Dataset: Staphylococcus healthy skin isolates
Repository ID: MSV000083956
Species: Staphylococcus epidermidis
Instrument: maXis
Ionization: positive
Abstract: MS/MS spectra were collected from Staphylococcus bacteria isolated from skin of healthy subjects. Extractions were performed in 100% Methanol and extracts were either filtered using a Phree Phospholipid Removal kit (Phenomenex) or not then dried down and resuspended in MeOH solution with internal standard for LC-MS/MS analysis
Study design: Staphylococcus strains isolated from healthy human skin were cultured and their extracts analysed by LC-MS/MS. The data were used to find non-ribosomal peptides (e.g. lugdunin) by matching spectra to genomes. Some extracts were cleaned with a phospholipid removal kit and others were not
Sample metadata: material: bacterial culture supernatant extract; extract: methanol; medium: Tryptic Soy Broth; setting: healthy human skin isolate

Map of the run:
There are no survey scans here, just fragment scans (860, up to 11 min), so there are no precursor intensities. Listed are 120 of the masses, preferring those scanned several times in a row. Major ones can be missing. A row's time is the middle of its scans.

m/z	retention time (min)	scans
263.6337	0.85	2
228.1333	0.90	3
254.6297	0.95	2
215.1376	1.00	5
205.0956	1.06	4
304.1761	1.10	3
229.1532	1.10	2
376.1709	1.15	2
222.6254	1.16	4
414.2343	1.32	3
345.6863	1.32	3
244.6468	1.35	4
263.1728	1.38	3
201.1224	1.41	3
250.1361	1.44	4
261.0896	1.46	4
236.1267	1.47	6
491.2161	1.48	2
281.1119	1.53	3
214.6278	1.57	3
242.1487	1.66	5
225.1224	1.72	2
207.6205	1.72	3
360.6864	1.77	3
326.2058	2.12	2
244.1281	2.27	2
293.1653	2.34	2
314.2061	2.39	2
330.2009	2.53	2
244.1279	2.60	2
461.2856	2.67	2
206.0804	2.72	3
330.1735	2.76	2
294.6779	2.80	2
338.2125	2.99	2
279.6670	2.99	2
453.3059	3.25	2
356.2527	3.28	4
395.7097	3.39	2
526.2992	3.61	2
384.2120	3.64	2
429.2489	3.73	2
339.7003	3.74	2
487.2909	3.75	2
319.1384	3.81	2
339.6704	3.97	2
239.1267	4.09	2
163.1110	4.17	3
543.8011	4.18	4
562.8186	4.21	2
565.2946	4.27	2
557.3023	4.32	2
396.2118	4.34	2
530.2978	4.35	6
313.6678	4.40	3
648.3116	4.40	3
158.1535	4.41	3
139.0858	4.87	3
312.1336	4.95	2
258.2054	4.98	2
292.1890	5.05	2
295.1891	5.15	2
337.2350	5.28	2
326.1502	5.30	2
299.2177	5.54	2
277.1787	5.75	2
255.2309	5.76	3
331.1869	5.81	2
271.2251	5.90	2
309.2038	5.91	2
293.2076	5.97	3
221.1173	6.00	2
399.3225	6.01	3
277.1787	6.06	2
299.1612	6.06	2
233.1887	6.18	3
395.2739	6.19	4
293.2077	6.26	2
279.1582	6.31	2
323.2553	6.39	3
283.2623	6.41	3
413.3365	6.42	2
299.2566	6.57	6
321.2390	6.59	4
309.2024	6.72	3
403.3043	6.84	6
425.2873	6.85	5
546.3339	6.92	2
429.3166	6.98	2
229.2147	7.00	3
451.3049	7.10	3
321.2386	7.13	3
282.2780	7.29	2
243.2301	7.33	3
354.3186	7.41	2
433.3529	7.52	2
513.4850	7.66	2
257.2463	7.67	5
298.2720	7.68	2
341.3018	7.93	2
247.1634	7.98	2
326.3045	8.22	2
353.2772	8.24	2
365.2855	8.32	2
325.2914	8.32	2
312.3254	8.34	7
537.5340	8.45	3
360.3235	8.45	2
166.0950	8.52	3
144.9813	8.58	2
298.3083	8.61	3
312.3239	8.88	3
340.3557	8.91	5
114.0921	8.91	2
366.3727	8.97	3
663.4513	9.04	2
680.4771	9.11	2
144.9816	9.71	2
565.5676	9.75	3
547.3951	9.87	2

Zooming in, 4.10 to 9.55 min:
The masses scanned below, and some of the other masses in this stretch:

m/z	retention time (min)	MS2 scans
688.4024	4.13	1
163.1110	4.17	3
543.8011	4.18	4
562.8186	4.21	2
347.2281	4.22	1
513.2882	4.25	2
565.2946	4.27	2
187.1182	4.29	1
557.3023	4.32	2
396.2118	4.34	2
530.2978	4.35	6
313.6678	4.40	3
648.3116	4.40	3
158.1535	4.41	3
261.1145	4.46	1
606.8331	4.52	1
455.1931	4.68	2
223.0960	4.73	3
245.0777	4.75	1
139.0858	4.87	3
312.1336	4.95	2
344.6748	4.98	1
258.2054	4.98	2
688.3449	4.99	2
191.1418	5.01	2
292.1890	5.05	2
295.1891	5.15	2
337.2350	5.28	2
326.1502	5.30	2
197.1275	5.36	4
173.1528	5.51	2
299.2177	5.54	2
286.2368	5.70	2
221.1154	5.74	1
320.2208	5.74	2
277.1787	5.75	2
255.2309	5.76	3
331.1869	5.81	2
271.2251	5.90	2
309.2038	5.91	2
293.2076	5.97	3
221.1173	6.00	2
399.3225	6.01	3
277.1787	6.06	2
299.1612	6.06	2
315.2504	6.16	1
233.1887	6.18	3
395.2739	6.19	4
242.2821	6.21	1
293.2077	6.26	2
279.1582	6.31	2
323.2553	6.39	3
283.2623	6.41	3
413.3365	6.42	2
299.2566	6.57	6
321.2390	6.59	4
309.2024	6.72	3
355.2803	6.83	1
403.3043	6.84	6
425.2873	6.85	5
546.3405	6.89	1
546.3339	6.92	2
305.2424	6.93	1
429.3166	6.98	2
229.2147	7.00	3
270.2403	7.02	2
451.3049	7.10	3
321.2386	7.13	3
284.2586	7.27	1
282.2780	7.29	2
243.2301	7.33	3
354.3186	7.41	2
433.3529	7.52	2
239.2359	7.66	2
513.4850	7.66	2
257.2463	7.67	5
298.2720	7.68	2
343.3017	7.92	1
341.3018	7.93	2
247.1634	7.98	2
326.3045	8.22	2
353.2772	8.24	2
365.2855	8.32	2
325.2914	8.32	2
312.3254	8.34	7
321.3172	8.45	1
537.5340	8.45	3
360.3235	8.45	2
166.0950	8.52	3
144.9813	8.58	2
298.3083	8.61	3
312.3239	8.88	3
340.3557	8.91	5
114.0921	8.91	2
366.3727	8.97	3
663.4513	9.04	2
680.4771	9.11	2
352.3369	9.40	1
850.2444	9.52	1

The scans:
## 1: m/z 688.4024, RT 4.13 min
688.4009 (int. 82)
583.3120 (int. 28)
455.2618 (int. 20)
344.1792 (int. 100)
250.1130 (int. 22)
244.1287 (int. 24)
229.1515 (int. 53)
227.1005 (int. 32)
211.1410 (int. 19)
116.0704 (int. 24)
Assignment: Small ions: 116.0704 C5H10NO2+. No confident formula. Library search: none.

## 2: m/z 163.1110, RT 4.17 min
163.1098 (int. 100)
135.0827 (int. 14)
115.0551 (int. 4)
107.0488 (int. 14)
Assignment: Mass differences fit C4H8 to 107.0488. Composition C11H15O+; not identified further. A better scan would help confirm this.
Candidates for C11H16O2 [M+H-H2O]+, with the chance of each: 1-(4-ethoxyphenyl)propan-1-ol, CCOc1ccc(C(O)CC)cc1 0.16; not listed 0.84

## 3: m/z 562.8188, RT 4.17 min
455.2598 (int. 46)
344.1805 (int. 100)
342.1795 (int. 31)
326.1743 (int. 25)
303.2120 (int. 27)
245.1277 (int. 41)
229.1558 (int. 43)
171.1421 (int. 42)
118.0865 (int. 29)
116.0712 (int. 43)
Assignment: Small ions: 118.0865 C5H12NO2+, 116.0712 C5H10NO2+. No confident formula. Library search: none.

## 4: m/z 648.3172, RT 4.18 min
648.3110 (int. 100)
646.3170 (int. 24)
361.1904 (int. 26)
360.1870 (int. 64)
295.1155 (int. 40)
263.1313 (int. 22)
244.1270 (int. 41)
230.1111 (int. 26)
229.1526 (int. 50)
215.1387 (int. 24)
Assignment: Best ion formula, uncertain: C31H43N7NaO7+. Another ion of the same compound would help confirm this.

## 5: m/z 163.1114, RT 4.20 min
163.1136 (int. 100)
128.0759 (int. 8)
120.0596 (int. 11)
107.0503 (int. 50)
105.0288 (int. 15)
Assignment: Mass differences fit C4H8 to 107.0503. Composition C11H15O+; not identified further. A better scan would help confirm this.
Candidates for C11H16O2 [M+H-H2O]+, with the chance of each: 1-(4-ethoxyphenyl)propan-1-ol, CCOc1ccc(C(O)CC)cc1 0.16; not listed 0.84

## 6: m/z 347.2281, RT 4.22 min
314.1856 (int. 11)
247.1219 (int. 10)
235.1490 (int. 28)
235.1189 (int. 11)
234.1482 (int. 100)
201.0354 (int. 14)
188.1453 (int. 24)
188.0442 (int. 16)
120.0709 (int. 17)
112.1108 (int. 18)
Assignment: Best ion formula, uncertain: C20H31N2O3+. A better scan would help confirm this.

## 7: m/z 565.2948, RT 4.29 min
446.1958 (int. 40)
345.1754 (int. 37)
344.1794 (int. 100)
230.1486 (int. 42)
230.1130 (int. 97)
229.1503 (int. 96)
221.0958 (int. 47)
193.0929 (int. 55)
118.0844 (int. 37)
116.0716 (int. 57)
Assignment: Small ions: 118.0844 C5H12NO2+, 116.0716 C5H10NO2+. No confident formula. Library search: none.

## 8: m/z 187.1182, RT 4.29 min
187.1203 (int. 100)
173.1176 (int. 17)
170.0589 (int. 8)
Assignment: Best ion formula, uncertain: C10H16N2Na+. Another ion of the same compound would help confirm this.

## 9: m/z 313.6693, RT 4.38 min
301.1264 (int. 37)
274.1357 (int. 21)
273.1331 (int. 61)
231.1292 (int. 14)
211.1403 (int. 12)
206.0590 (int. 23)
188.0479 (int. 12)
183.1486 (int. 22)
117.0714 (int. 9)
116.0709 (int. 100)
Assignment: No confident formula. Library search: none.

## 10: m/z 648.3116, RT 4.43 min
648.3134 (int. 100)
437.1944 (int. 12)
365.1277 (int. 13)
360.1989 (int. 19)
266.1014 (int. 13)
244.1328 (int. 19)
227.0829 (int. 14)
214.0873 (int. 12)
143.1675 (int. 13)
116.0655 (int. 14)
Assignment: C31H43N7NaO7+; most likely C31H43N7O7 as [M+Na]+. No structure assigned. Another ion of the same compound would help confirm this.

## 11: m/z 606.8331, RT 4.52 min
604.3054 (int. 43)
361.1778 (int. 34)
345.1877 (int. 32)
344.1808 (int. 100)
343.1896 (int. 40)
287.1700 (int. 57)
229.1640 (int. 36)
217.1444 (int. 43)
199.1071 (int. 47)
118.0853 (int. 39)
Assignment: Small ions: 118.0853 C5H12NO2+. No confident formula. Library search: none.

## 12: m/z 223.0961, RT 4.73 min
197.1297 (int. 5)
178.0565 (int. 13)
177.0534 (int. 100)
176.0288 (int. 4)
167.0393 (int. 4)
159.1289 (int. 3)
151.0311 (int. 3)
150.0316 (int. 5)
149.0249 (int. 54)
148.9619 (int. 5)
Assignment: Best structure, with high confidence: Diethyl phthalate, CCOC(=O)c1ccccc1C(=O)OCC (C12H14O4, [M+H]+).
Candidates for C12H14O4 [M+H]+, with the chance of each: Diethyl phthalate, CCOC(=O)c1ccccc1C(=O)OCC 0.95; not listed 0.05

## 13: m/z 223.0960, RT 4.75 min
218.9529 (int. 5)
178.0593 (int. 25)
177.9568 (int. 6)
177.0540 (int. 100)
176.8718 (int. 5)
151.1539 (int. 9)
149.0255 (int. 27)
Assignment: Mass differences fit C2H6O to 177.0540. Likely Diethyl phthalate, CCOC(=O)c1ccccc1C(=O)OCC (C12H14O4, [M+H]+). A better scan would help confirm this.
Candidates for C12H14O4 [M+H]+, with the chance of each: Diethyl phthalate, CCOC(=O)c1ccccc1C(=O)OCC 0.75; 3,3-diethoxy-2-benzofuran-1-one, CCOC1(OCC)OC(=O)c2ccccc21 0.06; not listed 0.19

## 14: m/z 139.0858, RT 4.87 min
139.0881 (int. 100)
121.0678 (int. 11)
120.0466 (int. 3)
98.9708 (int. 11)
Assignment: Best ion formula, uncertain: C7H11N2O+.

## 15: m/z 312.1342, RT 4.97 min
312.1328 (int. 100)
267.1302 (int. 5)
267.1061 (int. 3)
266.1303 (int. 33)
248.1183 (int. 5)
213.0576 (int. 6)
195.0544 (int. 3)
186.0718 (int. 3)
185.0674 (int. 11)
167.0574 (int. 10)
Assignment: Mass differences fit CH2O2 to 266.1303, CH2O2 + H2O to 248.1183. C17H18N3O3+; most likely C17H17N3O3 as [M+H]+. No structure assigned.
Candidates for C17H17N3O3 [M+H]+, with the chance of each: CC(C)C(NC(=O)c1nccc2c1[nH]c1ccccc12)C(=O)O (in silico) 0.09; CC(C)C(NC(=O)c1cc2c(cn1)[nH]c1ccccc12)C(=O)O 0.05; not listed 0.86

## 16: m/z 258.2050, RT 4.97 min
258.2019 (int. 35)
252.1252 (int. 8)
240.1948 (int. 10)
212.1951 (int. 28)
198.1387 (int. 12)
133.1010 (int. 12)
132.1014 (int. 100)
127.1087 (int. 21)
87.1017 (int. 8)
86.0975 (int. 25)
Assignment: C14H28NO3+; most likely C14H27NO3 as [M+H]+. No structure assigned. A better scan would help confirm this.

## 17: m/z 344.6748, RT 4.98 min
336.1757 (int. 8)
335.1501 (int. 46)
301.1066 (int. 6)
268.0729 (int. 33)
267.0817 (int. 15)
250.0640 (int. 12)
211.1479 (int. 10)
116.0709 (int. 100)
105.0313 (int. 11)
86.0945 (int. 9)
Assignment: Small ions: 116.0709 C5H10NO2+, 86.0945 C5H12N+. No confident formula. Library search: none.

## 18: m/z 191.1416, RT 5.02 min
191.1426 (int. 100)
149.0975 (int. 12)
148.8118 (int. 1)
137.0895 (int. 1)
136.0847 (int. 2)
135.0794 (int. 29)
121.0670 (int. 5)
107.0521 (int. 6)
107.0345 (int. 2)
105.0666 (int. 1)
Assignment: Mass differences fit C4H8 to 135.0794. Composition C13H19O+; not identified further. A better scan would help confirm this.

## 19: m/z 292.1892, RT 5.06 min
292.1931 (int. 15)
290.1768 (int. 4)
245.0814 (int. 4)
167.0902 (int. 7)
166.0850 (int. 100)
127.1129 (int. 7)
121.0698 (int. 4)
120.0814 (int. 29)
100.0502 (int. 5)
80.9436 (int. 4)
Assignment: Tentatively Phe-C8:0, CCCCCCCC(=O)NC(Cc1ccccc1)C(=O)O (C17H25NO3, [M+H]+).
Candidates for C17H25NO3 [M+H]+, with the chance of each: Phe-C8:0, CCCCCCCC(=O)NC(Cc1ccccc1)C(=O)O 0.53; not listed 0.47

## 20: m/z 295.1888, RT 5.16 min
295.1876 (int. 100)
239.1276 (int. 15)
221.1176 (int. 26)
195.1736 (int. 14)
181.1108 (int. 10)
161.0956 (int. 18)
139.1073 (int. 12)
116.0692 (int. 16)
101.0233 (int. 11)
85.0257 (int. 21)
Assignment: Mass differences fit C4H8 to 239.1276. Best ion formula, uncertain: C17H27O4+.

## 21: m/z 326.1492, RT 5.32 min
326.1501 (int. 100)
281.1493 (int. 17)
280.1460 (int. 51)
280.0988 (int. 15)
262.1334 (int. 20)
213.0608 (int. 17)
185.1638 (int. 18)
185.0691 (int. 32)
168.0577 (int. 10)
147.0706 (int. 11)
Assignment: Mass differences fit CH2O2 to 280.1460, CH2O2 + H2O to 262.1334. Best ion formula, uncertain: C18H20N3O3+.

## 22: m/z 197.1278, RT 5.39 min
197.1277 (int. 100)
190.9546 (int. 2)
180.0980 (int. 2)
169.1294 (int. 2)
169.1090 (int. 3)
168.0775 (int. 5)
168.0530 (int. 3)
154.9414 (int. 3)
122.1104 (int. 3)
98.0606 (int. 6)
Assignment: Best ion formula, uncertain: C10H17N2O2+.

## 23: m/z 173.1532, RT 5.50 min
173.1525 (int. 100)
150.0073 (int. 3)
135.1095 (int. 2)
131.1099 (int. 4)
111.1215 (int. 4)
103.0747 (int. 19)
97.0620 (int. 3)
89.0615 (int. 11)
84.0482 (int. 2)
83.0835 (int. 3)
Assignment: Composition C10H21O2+; not identified further. A better scan would help confirm this.

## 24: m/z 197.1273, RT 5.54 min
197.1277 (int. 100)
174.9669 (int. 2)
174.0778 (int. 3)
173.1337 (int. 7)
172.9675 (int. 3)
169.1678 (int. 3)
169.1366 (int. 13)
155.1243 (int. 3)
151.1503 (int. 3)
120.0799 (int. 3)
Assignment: Composition C10H17N2O2+; not identified further. A better scan would help confirm this.

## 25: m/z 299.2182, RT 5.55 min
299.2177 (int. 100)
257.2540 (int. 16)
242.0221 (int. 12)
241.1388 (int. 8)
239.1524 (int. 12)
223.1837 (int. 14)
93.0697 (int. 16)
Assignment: Composition C15H32NaO4+; not identified further. Another ion of the same compound would help confirm this.

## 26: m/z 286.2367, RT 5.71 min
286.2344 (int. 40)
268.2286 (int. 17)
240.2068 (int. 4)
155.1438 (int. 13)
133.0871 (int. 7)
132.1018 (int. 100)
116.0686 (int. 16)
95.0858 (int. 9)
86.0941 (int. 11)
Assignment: C16H32NO3+; most likely C16H31NO3 as [M+H]+. No structure assigned.

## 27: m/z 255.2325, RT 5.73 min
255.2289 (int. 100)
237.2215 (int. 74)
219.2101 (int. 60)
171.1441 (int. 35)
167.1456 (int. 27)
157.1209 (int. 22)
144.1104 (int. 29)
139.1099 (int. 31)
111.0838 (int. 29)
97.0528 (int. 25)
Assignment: Mass differences fit H2O to 237.2215, 2 H2O to 219.2101. C16H31O2+; most likely C16H30O2 as [M+H]+. No structure assigned.

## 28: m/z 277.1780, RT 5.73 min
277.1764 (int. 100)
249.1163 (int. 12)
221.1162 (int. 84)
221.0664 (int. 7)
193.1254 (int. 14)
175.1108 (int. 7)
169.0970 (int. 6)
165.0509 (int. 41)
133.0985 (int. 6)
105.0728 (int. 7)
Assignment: Mass differences fit C4H8 to 221.1162. Best ion formula, uncertain: C17H25O3+.

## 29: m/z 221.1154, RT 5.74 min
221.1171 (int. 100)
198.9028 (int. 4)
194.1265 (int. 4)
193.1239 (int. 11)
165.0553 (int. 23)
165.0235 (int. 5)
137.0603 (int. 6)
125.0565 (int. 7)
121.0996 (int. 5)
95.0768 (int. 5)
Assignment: C13H17O3+; most likely C13H16O3 as [M+H]+. No structure assigned. A better scan would help confirm this.
Candidates for C13H16O3 [M+H]+, with the chance of each: 8-methoxy-2,2-dimethyl-3,4-dihydrochromene-6-carbaldehyde, COc1cc(C=O)cc2c1OC(C)(C)CC2 0.18; 7-methoxy-2,2-dimethyl-3,4-dihydrochromene-6-carbaldehyde, COc1cc2c(cc1C=O)CCC(C)(C)O2 0.03; 2-hydroxy-4-methoxy-5-(2-methylbut-3-en-2-yl)benzaldehyde, C=CC(C)(C)c1cc(C=O)c(O)cc1OC 0.03; not listed 0.76

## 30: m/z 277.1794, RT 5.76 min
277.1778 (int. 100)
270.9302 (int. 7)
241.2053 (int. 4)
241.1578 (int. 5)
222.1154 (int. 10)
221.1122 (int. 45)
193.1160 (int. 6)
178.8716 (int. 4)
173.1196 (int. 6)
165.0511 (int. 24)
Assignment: Mass differences fit 2 H2O to 241.1578. Best ion formula, uncertain: C17H25O3+. A better scan would help confirm this.

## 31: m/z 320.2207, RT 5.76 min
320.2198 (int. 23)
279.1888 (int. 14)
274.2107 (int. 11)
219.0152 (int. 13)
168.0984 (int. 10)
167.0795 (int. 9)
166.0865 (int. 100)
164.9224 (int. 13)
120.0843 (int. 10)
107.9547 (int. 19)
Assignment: Tentatively Phe-C10:0, CCCCCCCCCC(=O)NC(Cc1ccccc1)C(=O)O (C19H29NO3, [M+H]+).
Candidates for C19H29NO3 [M+H]+, with the chance of each: Phe-C10:0, CCCCCCCCCC(=O)NC(Cc1ccccc1)C(=O)O 0.57; not listed 0.43

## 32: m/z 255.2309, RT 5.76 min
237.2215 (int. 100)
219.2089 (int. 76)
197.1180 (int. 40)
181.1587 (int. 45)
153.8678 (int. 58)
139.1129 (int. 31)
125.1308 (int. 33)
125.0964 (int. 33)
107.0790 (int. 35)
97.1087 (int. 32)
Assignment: Mass differences fit H2O to 237.2215, 2 H2O to 219.2089. C16H31O2+; most likely C16H30O2 as [M+H]+. No structure assigned.
Candidates for C16H30O2 [M+H]+, with the chance of each: 5-Dodecyldihydro-2(3H)-furanone, CCCCCCCCCCCCC1CCC(=O)O1 0.15; not listed 0.85

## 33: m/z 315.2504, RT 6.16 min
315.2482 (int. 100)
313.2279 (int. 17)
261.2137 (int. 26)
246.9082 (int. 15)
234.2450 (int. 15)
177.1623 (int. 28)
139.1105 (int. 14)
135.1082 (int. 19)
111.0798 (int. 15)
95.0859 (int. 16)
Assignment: Small ions: 95.0859 C7H11+. No confident formula. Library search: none.

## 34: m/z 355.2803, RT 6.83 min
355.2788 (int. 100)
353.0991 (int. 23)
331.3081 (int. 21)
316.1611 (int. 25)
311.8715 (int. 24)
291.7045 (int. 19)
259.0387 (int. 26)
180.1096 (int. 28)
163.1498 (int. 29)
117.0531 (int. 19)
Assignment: Small ions: 163.1498 C12H19+, 117.0531 C5H9O3+. No confident formula. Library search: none.

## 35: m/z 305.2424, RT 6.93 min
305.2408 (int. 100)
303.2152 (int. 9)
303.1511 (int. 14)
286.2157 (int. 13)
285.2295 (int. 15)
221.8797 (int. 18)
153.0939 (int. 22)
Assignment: Best ion formula, uncertain: C18H34NaO2+. Another ion of the same compound would help confirm this.

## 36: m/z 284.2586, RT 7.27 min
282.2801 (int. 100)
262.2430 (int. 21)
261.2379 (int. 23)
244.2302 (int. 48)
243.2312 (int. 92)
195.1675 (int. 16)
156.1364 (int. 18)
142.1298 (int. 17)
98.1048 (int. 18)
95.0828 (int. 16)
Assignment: Best ion formula, uncertain: C17H34NO2+. Some main peaks are unassigned, so the spectrum may be mixed.

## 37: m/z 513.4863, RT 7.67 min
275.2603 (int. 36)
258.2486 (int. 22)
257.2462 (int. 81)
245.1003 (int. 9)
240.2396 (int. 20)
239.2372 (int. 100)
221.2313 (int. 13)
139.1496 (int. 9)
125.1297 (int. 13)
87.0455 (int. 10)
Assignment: Composition C32H65O4+; not identified further.

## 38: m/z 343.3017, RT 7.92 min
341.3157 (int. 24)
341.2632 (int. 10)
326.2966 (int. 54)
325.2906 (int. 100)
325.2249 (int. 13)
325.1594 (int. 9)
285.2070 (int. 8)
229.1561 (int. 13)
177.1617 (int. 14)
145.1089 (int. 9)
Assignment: Mass differences fit H2O to 325.2906. Tentative formulas, best first: C24H39O+, score 0.76. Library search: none.

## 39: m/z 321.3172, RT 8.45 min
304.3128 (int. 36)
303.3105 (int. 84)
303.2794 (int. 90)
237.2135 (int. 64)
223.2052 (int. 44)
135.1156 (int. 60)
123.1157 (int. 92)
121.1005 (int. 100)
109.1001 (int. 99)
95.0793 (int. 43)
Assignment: Tentative formulas, best first: C22H41O+, score 0.77. Under C22H41O+: fragment formulas: 223.2052 C15H27O+, 135.1156 C10H15+, 123.1157 C9H15+, 121.1005 C9H13+, 109.1001 C8H13+. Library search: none.

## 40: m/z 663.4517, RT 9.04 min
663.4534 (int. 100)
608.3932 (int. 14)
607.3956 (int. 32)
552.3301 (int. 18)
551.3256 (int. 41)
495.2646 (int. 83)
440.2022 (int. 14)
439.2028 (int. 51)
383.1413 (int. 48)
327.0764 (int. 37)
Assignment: [M+H]+ of C42H63O4P. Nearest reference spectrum Tris(2,4-di-tert-butylphenyl)phosphate, CC(C)(C)c1ccc(OP(=O)(Oc2ccc(C(C)(C)C)cc2C(C)(C)C)Oc2ccc(C(C)(C)C)cc2C(C)(C)C)c(C(C)(C)C)c1; the fit is partial, so an isomer is as likely.

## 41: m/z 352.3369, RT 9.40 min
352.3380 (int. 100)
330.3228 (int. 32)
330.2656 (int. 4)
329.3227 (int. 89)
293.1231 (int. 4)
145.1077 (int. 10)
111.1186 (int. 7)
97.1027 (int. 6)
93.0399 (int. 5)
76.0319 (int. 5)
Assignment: Small ions: 111.1186 C8H15+, 97.1027 C7H13+. No confident formula. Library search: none.

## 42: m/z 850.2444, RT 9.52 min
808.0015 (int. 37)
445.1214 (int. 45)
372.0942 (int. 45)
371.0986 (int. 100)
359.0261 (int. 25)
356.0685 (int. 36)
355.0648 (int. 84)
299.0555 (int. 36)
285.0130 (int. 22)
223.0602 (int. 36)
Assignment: Reads as siloxane background ion. A better scan would help confirm this.

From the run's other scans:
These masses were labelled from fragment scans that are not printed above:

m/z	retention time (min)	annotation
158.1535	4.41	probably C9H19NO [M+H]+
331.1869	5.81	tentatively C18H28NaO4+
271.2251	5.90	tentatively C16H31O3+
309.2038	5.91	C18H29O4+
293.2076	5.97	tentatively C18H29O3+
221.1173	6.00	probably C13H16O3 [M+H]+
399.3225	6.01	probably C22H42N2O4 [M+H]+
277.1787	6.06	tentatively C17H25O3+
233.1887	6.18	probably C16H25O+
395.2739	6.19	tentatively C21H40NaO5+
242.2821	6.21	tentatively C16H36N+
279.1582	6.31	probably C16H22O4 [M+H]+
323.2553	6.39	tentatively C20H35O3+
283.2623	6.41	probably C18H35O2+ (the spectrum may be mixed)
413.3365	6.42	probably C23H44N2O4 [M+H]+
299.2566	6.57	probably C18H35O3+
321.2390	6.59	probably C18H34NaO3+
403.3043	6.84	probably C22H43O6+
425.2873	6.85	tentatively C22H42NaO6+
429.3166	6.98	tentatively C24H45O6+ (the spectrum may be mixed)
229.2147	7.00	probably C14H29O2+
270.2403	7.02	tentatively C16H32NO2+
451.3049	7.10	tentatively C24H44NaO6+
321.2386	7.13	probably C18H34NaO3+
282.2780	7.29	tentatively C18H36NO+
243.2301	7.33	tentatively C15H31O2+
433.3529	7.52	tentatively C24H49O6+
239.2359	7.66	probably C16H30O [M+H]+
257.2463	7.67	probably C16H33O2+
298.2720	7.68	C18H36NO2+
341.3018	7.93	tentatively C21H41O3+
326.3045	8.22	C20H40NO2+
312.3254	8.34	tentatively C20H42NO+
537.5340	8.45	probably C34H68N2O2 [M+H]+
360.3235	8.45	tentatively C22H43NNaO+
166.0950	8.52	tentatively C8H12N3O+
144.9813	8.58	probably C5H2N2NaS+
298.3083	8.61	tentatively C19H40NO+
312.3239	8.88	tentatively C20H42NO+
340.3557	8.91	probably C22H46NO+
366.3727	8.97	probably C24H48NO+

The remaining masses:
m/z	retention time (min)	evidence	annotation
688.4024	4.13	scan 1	unknown
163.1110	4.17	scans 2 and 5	probably C11H15O+
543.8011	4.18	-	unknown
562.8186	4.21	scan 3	unknown
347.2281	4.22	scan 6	tentatively C20H31N2O3+
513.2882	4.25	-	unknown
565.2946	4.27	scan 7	unknown
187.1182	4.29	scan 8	tentatively C10H16N2Na+
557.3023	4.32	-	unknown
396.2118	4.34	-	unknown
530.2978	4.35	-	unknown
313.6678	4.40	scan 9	unknown
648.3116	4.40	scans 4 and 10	probably C31H43N7O7 [M+Na]+
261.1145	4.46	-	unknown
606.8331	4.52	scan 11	unknown
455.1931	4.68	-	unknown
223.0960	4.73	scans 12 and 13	Diethyl phthalate, C12H14O4 [M+H]+, usually a lab contaminant
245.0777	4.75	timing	probably [M+Na]+ of the molecule that gives 223.0960 (Diethyl phthalate), usually a lab contaminant
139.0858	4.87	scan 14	tentatively C7H11N2O+
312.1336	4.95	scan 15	probably C17H17N3O3 [M+H]+
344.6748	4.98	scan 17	unknown
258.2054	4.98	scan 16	probably C14H27NO3 [M+H]+
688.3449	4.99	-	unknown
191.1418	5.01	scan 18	probably C13H19O+
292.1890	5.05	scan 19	tentatively Phe-C8:0, C17H25NO3 [M+H]+
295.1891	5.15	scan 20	tentatively C17H27O4+
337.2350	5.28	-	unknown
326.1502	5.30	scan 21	tentatively C18H20N3O3+
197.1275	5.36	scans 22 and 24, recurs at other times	tentatively C10H17N2O2+ (perhaps background, or a peak's tail)
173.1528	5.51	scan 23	probably C10H21O2+
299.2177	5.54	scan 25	probably C15H32NaO4+
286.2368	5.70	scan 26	probably C16H31NO3 [M+H]+
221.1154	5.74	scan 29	probably C13H16O3 [M+H]+
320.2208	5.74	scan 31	tentatively Phe-C10:0, C19H29NO3 [M+H]+
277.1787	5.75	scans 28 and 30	tentatively C17H25O3+
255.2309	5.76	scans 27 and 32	probably C16H30O2 [M+H]+
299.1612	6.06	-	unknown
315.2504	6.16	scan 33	unknown
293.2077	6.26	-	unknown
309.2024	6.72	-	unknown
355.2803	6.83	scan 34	unknown
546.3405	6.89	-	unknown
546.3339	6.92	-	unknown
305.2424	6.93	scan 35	tentatively C18H34NaO2+
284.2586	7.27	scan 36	tentatively C17H34NO2+ (the spectrum may be mixed)
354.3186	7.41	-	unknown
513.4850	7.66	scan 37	C32H65O4+
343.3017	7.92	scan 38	unknown
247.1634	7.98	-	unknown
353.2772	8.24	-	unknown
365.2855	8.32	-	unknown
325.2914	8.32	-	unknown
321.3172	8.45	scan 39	unknown
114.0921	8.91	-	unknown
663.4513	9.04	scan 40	tentatively Tris(2,4-di-tert-butylphenyl)phosphate or an isomer, C42H63O4P [M+H]+, usually a lab contaminant
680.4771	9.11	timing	probably [M+NH4]+ of the molecule that gives 663.4513 (tentatively Tris(2,4-di-tert-butylphenyl)phosphate or an isomer), usually a lab contaminant
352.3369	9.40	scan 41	unknown
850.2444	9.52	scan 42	probably a siloxane background ion

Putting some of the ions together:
- At 4.73 min, 2 masses probably come from one molecule, Diethyl phthalate (C12H14O4), usually a lab contaminant: 223.0960 [M+H]+ and 245.0777 [M+Na]+.
- At 9.04 min, 2 masses probably come from one molecule, tentatively Tris(2,4-di-tert-butylphenyl)phosphate or an isomer (C42H63O4P), usually a lab contaminant: 663.4513 [M+H]+ and 680.4771 [M+NH4]+.